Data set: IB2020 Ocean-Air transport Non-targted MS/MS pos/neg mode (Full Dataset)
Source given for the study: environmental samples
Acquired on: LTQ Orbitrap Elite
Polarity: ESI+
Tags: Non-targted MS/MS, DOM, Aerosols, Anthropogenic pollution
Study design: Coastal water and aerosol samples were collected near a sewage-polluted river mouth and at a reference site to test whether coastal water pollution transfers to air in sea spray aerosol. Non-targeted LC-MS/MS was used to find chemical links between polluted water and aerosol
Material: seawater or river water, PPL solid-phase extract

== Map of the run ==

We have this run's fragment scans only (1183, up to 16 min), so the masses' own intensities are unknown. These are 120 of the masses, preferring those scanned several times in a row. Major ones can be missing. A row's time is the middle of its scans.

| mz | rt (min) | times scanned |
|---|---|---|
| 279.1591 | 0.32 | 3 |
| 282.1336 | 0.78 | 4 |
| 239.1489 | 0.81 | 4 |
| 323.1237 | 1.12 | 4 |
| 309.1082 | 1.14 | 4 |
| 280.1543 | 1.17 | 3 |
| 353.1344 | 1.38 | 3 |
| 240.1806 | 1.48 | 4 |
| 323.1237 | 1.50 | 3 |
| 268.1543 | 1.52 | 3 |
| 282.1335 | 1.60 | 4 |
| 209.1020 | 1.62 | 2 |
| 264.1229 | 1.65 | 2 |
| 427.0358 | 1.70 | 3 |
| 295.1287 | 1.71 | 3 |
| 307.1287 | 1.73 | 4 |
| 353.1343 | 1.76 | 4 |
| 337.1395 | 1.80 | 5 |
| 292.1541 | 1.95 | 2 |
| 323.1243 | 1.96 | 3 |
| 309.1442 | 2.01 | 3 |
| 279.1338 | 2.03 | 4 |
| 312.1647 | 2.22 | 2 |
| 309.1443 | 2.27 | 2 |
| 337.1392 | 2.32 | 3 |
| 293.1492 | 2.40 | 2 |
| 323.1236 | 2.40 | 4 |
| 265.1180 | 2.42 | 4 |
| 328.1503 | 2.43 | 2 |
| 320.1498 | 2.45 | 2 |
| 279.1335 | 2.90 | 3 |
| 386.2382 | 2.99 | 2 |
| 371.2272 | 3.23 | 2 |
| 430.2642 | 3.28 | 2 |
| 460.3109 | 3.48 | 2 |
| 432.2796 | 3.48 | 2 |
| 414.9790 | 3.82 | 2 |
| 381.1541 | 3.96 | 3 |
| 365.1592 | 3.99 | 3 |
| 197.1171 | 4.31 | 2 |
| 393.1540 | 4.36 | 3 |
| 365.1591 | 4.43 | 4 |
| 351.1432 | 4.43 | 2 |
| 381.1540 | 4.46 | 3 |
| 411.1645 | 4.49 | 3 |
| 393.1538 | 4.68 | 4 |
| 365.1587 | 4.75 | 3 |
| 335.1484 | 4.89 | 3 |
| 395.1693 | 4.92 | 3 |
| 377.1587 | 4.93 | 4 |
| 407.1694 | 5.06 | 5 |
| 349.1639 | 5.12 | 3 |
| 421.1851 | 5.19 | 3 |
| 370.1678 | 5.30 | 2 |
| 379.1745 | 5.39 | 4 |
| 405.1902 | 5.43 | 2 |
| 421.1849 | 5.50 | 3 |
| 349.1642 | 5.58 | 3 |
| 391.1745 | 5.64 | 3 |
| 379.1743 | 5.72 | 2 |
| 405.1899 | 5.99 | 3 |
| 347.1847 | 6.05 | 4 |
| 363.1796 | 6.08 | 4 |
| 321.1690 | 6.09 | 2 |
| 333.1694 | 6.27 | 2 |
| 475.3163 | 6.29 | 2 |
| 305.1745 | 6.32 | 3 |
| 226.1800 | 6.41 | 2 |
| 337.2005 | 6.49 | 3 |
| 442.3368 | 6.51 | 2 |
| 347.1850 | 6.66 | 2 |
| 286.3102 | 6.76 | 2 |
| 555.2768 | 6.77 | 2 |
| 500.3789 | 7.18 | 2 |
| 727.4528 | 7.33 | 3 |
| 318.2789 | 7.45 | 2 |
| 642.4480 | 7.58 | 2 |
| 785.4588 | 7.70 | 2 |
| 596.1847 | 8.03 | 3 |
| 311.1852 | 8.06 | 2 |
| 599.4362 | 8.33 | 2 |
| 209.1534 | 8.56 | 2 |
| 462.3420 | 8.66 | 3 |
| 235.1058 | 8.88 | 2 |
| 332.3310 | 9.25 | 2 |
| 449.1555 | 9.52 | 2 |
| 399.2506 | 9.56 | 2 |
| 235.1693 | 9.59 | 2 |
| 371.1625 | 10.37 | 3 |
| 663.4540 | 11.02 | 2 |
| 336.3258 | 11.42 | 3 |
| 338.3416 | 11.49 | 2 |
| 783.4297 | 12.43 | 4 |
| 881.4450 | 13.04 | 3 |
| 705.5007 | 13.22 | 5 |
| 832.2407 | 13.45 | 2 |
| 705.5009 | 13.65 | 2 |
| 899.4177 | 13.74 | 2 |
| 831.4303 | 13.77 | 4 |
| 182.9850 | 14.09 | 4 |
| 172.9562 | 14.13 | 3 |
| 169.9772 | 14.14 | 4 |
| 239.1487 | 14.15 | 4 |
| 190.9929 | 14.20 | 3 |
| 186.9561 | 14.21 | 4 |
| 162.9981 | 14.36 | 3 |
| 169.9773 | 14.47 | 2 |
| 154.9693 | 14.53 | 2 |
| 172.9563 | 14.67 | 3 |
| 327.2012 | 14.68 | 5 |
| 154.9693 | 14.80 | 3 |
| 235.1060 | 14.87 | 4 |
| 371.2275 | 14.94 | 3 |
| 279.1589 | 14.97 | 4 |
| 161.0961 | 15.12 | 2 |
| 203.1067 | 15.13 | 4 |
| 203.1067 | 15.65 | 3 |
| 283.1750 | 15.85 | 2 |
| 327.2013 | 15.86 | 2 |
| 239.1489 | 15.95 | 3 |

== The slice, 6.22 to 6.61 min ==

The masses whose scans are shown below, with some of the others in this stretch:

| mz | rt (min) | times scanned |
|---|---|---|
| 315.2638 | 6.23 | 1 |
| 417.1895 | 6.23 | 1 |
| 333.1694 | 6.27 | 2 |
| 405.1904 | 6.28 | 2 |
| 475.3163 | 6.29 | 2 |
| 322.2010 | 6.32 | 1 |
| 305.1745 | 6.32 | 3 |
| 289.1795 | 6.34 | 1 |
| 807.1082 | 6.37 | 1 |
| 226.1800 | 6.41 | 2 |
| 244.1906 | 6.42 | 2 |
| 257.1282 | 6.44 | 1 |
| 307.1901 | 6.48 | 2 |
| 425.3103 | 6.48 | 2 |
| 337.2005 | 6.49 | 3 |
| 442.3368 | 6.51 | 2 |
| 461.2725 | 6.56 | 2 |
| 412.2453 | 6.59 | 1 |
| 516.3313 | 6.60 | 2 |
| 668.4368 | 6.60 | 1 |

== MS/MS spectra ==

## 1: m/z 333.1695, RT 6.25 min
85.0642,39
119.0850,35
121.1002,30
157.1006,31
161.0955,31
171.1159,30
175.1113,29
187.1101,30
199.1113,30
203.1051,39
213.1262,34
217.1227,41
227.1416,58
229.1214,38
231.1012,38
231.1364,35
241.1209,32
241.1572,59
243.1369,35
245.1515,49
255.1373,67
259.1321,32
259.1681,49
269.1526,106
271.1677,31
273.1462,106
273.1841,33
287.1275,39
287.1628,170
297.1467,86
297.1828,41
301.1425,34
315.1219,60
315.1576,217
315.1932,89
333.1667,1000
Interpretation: The ion is C19H25O5+.
Peaks:
  333.1667 C19H25O5+ (precursor)
  315.1576 C19H23O4+ loss of H2O
  301.1425 C18H21O4+ loss of CH4O
  297.1467 C19H21O3+ loss of 2 H2O
  287.1628 C18H23O3+ loss of CH2O2
  273.1462 C17H21O3+ loss of C2H4O2
  271.1677 C18H23O2+ loss of CH2O3
  269.1526 C18H21O2+ loss of CH2O2 + H2O
  259.1681 C17H23O2+ loss of C2H2O3
  259.1321 C16H19O3+ loss of C3H6O2
  255.1373 C17H19O2+ loss of C2H6O3
  245.1515 C16H21O2+ loss of C3H4O3
  243.1369 C16H19O2+ loss of C3H6O3
  241.1572 C17H21O+ loss of C2H4O4
  241.1209 C16H17O2+ loss of C3H8O3
  231.1364 C15H19O2+ loss of C4H6O3
  231.1012 C14H15O3+ loss of C5H10O2
  229.1214 C15H17O2+ loss of C4H8O3
  227.1416 C16H19O+ loss of C3H6O4
  213.1262 C15H17O+ loss of C4H8O4
  203.1051 C13H15O2+ loss of C6H10O3
  199.1113 C14H15O+ loss of C5H10O4
  187.1101 C13H15O+ loss of C6H10O4
  175.1113 C12H15O+ loss of C7H10O4
  171.1159 C13H15+ loss of C6H10O5
  161.0955 C11H13O+ loss of C8H12O4
  157.1006 C12H13+ loss of C7H12O5
  121.1002 C9H13+
  119.0850 C9H11+
  85.0642 C5H9O+

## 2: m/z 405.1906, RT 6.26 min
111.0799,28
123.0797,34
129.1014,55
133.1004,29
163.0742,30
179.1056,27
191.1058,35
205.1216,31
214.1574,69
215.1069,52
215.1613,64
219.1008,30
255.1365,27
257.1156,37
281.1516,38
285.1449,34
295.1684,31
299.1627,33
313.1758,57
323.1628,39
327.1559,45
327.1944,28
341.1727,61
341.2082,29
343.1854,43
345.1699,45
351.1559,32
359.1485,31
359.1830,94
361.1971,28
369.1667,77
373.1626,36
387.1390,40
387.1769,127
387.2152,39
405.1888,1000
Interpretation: Neutral losses: CH4O to 373.1626, CH2O2 to 359.1830, C2H6O to 359.1485, CH2O2 + H2O to 341.1727. Low-mass fragments fit 133.1004 C10H13+, 129.1014 C6H13N2O+, 123.0797 C8H11O+, 111.0799 C7H11O+.

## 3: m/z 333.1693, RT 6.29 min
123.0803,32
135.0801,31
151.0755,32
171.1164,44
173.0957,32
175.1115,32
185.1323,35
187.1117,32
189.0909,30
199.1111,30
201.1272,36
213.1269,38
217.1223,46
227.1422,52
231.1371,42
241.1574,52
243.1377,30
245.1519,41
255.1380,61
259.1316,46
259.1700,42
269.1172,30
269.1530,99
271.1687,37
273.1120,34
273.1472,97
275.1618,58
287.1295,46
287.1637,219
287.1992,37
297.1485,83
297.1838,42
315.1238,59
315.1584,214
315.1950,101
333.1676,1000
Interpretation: The ion is C19H25O5+.
Peaks:
  333.1676 C19H25O5+ (precursor)
  315.1584 C19H23O4+ loss of H2O
  287.1637 C18H23O3+ loss of CH2O2
  273.1472 C17H21O3+ loss of C2H4O2
  271.1687 C18H23O2+ loss of CH2O3
  269.1530 C18H21O2+ loss of CH2O2 + H2O
  259.1316 C16H19O3+ loss of C3H6O2
  245.1519 C16H21O2+ loss of C3H4O3
  243.1377 C16H19O2+ loss of C3H6O3
  241.1574 C17H21O+ loss of C2H4O4
  231.1371 C15H19O2+ loss of C4H6O3
  227.1422 C16H19O+ loss of C3H6O4
  217.1223 C14H17O2+ loss of C5H8O3
  213.1269 C15H17O+ loss of C4H8O4
  201.1272 C14H17O+ loss of C5H8O4
  199.1111 C14H15O+ loss of C5H10O4
  189.0909 C12H13O2+ loss of C7H12O3
  187.1117 C13H15O+ loss of C6H10O4
  185.1323 C14H17+ loss of C5H8O5
  175.1115 C12H15O+ loss of C7H10O4
  173.0957 C12H13O+ loss of C7H12O4
  171.1164 C13H15+ loss of C6H10O5
  151.0755 C9H11O2+ loss of C10H14O3
  135.0801 C9H11O+ loss of C10H14O4
  123.0803 C8H11O+

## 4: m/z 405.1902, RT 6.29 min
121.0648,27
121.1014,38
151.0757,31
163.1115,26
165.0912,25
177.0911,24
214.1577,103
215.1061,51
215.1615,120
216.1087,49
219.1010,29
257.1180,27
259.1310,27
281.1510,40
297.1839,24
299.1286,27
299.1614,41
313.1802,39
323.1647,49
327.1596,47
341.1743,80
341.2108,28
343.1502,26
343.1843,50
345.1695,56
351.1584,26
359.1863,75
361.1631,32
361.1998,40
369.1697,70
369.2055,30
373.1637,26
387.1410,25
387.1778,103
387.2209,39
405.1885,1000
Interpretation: C22H29O7+; most likely C22H28O7 as [M+H]+. No structure assigned.

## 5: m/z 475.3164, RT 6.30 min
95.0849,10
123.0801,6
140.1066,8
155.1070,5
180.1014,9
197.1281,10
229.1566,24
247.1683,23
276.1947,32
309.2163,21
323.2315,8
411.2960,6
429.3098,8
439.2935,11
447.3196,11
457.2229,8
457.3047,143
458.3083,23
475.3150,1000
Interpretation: The ion is C27H43N2O5+.
Peaks:
  475.3150 C27H43N2O5+ (precursor)
  457.3047 C27H41N2O4+ loss of H2O
  447.3196 C26H43N2O4+ loss of CO
  439.2935 C27H39N2O3+ loss of 2 H2O
  429.3098 C26H41N2O3+ loss of CH2O2
  323.2315 C18H31N2O3+ loss of C9H12O2
  309.2163 C17H29N2O3+ loss of C10H14O2
  276.1947 C17H26NO2+ loss of C10H17NO3
  247.1683 C16H23O2+
  197.1281 C10H17N2O2+
  180.1014 C10H14NO2+
  140.1066 C8H14NO+
  95.0849 C7H11+

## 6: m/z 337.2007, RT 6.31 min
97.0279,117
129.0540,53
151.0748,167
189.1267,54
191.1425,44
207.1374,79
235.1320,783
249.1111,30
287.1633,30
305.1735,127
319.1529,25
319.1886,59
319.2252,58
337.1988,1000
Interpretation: The ion is C19H29O5+.
Peaks:
  337.1988 C19H29O5+ (precursor)
  319.1886 C19H27O4+ loss of H2O
  305.1735 C18H25O4+ loss of CH4O
  235.1320 C14H19O3+ loss of C5H10O2
  207.1374 C13H19O2+ loss of C6H10O3
  191.1425 C13H19O+ loss of C6H10O4
  189.1267 C13H17O+ loss of C6H12O4
  151.0748 C9H11O2+ loss of C10H18O3
  129.0540 C6H9O3+
  97.0279 C5H5O2+

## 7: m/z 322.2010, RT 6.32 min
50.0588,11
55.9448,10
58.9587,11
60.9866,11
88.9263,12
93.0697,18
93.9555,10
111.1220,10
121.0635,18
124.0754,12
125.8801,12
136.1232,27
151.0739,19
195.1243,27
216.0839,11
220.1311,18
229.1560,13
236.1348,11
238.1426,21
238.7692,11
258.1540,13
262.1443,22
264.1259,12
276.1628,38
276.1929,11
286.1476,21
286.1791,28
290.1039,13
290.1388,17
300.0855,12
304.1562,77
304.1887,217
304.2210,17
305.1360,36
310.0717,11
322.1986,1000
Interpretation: Tentative composition C18H28NO4+.
Peaks:
  322.1986 C18H28NO4+ (precursor)
  304.1887 C18H26NO3+ loss of H2O
  286.1791 C18H24NO2+ loss of 2 H2O
  238.1426 C13H20NO3+ loss of C5H8O
  195.1243 C11H17NO2+•
  151.0739 C9H11O2+ loss of C9H17NO2
  124.0754 C7H10NO+ loss of C11H18O3
  121.0635 C8H9O+
  93.0697 C7H9+

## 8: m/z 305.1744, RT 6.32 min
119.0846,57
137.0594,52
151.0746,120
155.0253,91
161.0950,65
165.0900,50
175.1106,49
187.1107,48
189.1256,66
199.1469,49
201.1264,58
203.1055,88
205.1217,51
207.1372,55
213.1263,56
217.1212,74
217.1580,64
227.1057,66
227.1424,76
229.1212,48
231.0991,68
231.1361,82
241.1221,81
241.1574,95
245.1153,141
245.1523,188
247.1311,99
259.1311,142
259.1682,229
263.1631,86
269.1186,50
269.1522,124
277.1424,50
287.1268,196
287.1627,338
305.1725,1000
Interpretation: The ion is C18H25O4+.
Peaks:
  305.1725 C18H25O4+ (precursor)
  287.1627 C18H23O3+ loss of H2O
  277.1424 C16H21O4+ loss of C2H4
  269.1522 C18H21O2+ loss of 2 H2O
  263.1631 C16H23O3+ loss of C2H2O
  259.1682 C17H23O2+ loss of CH2O2
  259.1311 C16H19O3+ loss of C2H6O
  247.1311 C15H19O3+ loss of C3H6O
  245.1523 C16H21O2+ loss of C2H4O2
  245.1153 C15H17O3+ loss of C3H8O
  241.1574 C17H21O+ loss of CH2O2 + H2O
  241.1221 C16H17O2+
  231.1361 C15H19O2+ loss of C3H6O2
  229.1212 C15H17O2+ loss of C3H8O2
  227.1424 C16H19O+ loss of C2H6O3
  227.1057 C15H15O2+
  217.1580 C15H21O+ loss of C3H4O3
  217.1212 C14H17O2+ loss of C4H8O2
  213.1263 C15H17O+ loss of C3H8O3
  207.1372 C13H19O2+ loss of C5H6O2
  205.1217 C13H17O2+ loss of C5H8O2
  203.1055 C13H15O2+ loss of C5H10O2
  201.1264 C14H17O+ loss of C4H8O3
  199.1469 C15H19+ loss of C3H6O4
  189.1256 C13H17O+ loss of C5H8O3
  187.1107 C13H15O+ loss of C5H10O3
  175.1106 C12H15O+ loss of C6H10O3
  165.0900 C10H13O2+ loss of C8H12O2
  161.0950 C11H13O+ loss of C7H12O3
  151.0746 C9H11O2+ loss of C9H14O2
  137.0594 C8H9O2+ loss of C10H16O2
  119.0846 C9H11+ loss of C9H14O4

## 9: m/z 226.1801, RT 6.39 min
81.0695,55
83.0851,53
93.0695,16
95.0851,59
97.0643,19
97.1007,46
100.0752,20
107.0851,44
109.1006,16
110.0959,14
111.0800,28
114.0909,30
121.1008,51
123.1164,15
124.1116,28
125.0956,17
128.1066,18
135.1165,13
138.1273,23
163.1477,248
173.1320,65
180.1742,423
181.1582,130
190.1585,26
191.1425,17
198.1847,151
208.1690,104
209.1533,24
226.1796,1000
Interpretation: The ion is C13H24NO2+.
Peaks:
  226.1796 C13H24NO2+ (precursor)
  209.1533 C13H21O2+ loss of NH3
  208.1690 C13H22NO+ loss of H2O
  198.1847 C12H24NO+ loss of CO
  191.1425 C13H19O+ loss of H2O + NH3
  190.1585 C13H20N+ loss of 2 H2O
  181.1582 C12H21O+ loss of CH3NO
  180.1742 C12H22N+ loss of CH2O2
  173.1320 C13H17+ loss of 2 H2O + NH3
  163.1477 C12H19+ loss of CH5NO2
  138.1273 C9H16N+ loss of C4H8O2
  128.1066 C7H14NO+ loss of C6H10O
  124.1116 C8H14N+ loss of C5H10O2
  121.1008 C9H13+ loss of C4H11NO2
  114.0909 C6H12NO+ loss of C7H12O
  111.0800 C7H11O+ loss of C6H13NO
  107.0851 C8H11+ loss of C5H13NO2
  100.0752 C5H10NO+ loss of C8H14O
  97.1007 C7H13+ loss of C6H11NO2
  97.0643 C6H9O+ loss of C7H15NO
  95.0851 C7H11+ loss of C6H13NO2
  83.0851 C6H11+ loss of C7H13NO2
  81.0695 C6H9+ loss of C7H15NO2

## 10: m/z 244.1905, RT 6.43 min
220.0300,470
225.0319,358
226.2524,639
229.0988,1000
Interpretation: The ion is C13H26NO3+. This scan alone may not settle the call.

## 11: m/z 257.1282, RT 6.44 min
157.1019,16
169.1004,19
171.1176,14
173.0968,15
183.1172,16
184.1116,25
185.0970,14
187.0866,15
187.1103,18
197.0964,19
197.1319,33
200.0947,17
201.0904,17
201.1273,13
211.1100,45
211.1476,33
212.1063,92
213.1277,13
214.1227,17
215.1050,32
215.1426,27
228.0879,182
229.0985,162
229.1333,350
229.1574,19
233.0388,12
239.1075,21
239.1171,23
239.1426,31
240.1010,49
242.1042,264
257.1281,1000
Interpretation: The ion is C15H17N2O2+.
Peaks:
  257.1281 C15H17N2O2+ (precursor)
  242.1042 C14H14N2O2+•
  240.1010 C15H14NO2+ loss of NH3
  239.1171 C15H15N2O+ loss of H2O
  229.1333 C14H17N2O+ loss of CO
  228.0879 C13H12N2O2+•
  215.1050 C14H15O2+ loss of CH2N2
  212.1063 C14H14NO+ loss of CH3NO
  201.0904 C13H13O2+ loss of C2H4N2
  187.1103 C13H15O+ loss of C2H2N2O
  187.0866 C11H11N2O+ loss of C4H6O
  184.1116 C13H14N+ loss of C2H3NO2
  169.1004 C13H13+ loss of C2H4N2O2

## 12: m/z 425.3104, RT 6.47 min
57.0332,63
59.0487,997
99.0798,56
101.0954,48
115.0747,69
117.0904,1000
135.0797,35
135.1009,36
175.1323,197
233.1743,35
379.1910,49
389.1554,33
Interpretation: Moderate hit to PPG (7), CC(O)COC(C)COC(C)COC(C)COC(C)COC(C)COC(C)CO; C21H44O8 as [M+H]+. The formula is firmer than the structure.
Peaks:
  233.1743 C12H25O4+ loss of C9H20O4
  175.1323 C9H19O3+
  117.0904 C6H13O2+
  115.0747 C6H11O2+
  99.0798 C6H11O+
  59.0487 C3H7O+
  57.0332 C3H5O+

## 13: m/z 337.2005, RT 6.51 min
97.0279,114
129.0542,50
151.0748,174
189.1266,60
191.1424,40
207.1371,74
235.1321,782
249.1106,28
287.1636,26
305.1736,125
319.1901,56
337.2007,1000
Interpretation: The ion is C19H29O5+.
Peaks:
  337.2007 C19H29O5+ (precursor)
  319.1901 C19H27O4+ loss of H2O
  305.1736 C18H25O4+ loss of CH4O
  235.1321 C14H19O3+ loss of C5H10O2
  207.1371 C13H19O2+ loss of C6H10O3
  191.1424 C13H19O+ loss of C6H10O4
  189.1266 C13H17O+ loss of C6H12O4
  151.0748 C9H11O2+ loss of C10H18O3
  129.0542 C6H9O3+
  97.0279 C5H5O2+

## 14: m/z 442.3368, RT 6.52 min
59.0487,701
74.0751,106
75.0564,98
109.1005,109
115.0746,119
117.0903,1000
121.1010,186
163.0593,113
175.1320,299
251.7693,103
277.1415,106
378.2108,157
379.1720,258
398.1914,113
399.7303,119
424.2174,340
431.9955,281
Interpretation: Comes out with scan 12, and together they fit one molecule, C21H44O8, as [M+H]+ there and [M+NH4]+ here. Likely PPG (7), CC(O)COC(C)COC(C)COC(C)COC(C)COC(C)COC(C)CO (C21H44O8, [M+NH4]+).
Candidates for C21H44O8 [M+NH4]+, with the chance of each:
  PPG (7), CC(O)COC(C)COC(C)COC(C)COC(C)COC(C)COC(C)CO 77%
  other 23%
Peaks:
  175.1320 C9H19O3+
  163.0593 C6H11O5+
  121.1010 C9H13+
  117.0903 C6H13O2+
  115.0746 C6H11O2+
  109.1005 C8H13+
  59.0487 C3H7O+

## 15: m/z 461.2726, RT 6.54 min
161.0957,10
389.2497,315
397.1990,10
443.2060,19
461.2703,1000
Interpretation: C21H42NaO9+; most likely C21H42O9 as [M+Na]+. No structure assigned.
Candidates for C21H42O9 [M+Na]+, with the chance of each:
  CCCCCCOCCOCCOCCOCCOCCOCCOCCC(=O)O 45%
  other 55%
Peaks:
  461.2703 C21H42NaO9+ (precursor)
  389.2497 C18H38NaO7+ loss of C3H4O2

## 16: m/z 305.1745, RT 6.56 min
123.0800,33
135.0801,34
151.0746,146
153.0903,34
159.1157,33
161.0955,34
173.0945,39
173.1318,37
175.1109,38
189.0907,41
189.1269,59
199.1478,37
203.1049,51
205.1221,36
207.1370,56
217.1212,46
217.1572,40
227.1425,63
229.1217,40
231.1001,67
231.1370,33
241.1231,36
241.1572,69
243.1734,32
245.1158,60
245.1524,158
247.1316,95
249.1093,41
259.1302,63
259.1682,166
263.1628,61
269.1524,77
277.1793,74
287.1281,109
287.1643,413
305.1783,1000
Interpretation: Neutral losses: CO to 277.1793, 2 H2O to 269.1524, CH2O2 to 259.1682, C2H4O2 to 245.1524. Low-mass fragments fit 173.1318 C13H17+, 159.1157 C12H15+, 153.0903 C9H13O2+, 135.0801 C9H11O+, 123.0800 C8H11O+.

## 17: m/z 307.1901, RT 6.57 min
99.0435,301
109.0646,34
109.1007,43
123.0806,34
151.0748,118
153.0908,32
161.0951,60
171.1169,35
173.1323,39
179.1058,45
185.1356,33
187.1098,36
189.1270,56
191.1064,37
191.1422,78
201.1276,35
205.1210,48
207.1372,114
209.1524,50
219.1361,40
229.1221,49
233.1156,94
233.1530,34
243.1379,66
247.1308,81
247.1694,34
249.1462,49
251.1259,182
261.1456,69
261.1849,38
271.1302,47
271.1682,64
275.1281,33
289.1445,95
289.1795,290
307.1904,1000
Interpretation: The ion is C18H27O4+.
Peaks:
  307.1904 C18H27O4+ (precursor)
  289.1795 C18H25O3+ loss of H2O
  271.1682 C18H23O2+ loss of 2 H2O
  251.1259 C14H19O4+ loss of C4H8
  247.1308 C15H19O3+ loss of C3H8O
  233.1530 C15H21O2+ loss of C3H6O2
  233.1156 C14H17O3+ loss of C4H10O
  229.1221 C15H17O2+
  219.1361 C14H19O2+ loss of C4H8O2
  209.1524 C13H21O2+ loss of C5H6O2
  207.1372 C13H19O2+ loss of C5H8O2
  205.1210 C13H17O2+ loss of C5H10O2
  191.1422 C13H19O+ loss of C5H8O3
  191.1064 C12H15O2+ loss of C6H12O2
  189.1270 C13H17O+ loss of C5H10O3
  179.1058 C11H15O2+ loss of C7H12O2
  173.1323 C13H17+ loss of C5H10O4
  171.1169 C13H15+ loss of C5H12O4
  161.0951 C11H13O+ loss of C7H14O3
  153.0908 C9H13O2+ loss of C9H14O2
  151.0748 C9H11O2+ loss of C9H16O2
  123.0806 C8H11O+ loss of C10H16O3
  109.1007 C8H13+ loss of C10H14O4
  109.0646 C7H9O+ loss of C11H18O3
  99.0435 C5H7O2+

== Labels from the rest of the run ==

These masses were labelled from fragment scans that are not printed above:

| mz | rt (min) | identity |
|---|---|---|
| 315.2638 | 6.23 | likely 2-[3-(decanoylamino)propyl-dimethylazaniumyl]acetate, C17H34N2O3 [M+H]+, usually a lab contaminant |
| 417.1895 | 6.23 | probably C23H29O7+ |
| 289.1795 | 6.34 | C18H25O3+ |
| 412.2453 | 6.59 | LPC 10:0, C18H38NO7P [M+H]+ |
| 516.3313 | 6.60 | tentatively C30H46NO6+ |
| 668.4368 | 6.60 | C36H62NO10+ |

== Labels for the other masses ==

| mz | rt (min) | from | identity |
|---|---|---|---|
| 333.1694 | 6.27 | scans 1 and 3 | C19H25O5+ |
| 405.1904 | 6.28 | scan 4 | probably C22H28O7 [M+H]+ |
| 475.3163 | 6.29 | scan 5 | C27H43N2O5+ |
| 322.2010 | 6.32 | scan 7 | tentatively C18H28NO4+ |
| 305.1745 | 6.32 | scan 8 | C18H25O4+ |
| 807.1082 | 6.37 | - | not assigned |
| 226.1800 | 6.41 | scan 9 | C13H24NO2+ |
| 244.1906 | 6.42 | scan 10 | probably C13H26NO3+ |
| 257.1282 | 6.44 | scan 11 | C15H17N2O2+ |
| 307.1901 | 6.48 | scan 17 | C18H27O4+ |
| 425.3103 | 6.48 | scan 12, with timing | probably [M+H]+ of the molecule that gives 442.3368 (likely PPG (7)), usually a lab contaminant |
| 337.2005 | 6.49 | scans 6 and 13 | C19H29O5+ |
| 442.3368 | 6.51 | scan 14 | likely PPG (7), C21H44O8 [M+NH4]+, usually a lab contaminant |
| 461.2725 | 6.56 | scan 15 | probably C21H42O9 [M+Na]+ |

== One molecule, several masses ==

- At 6.51 min, 2 masses probably come from one molecule, likely PPG (7) (C21H44O8), usually a lab contaminant: 442.3368 [M+NH4]+ and 425.3103 [M+H]+.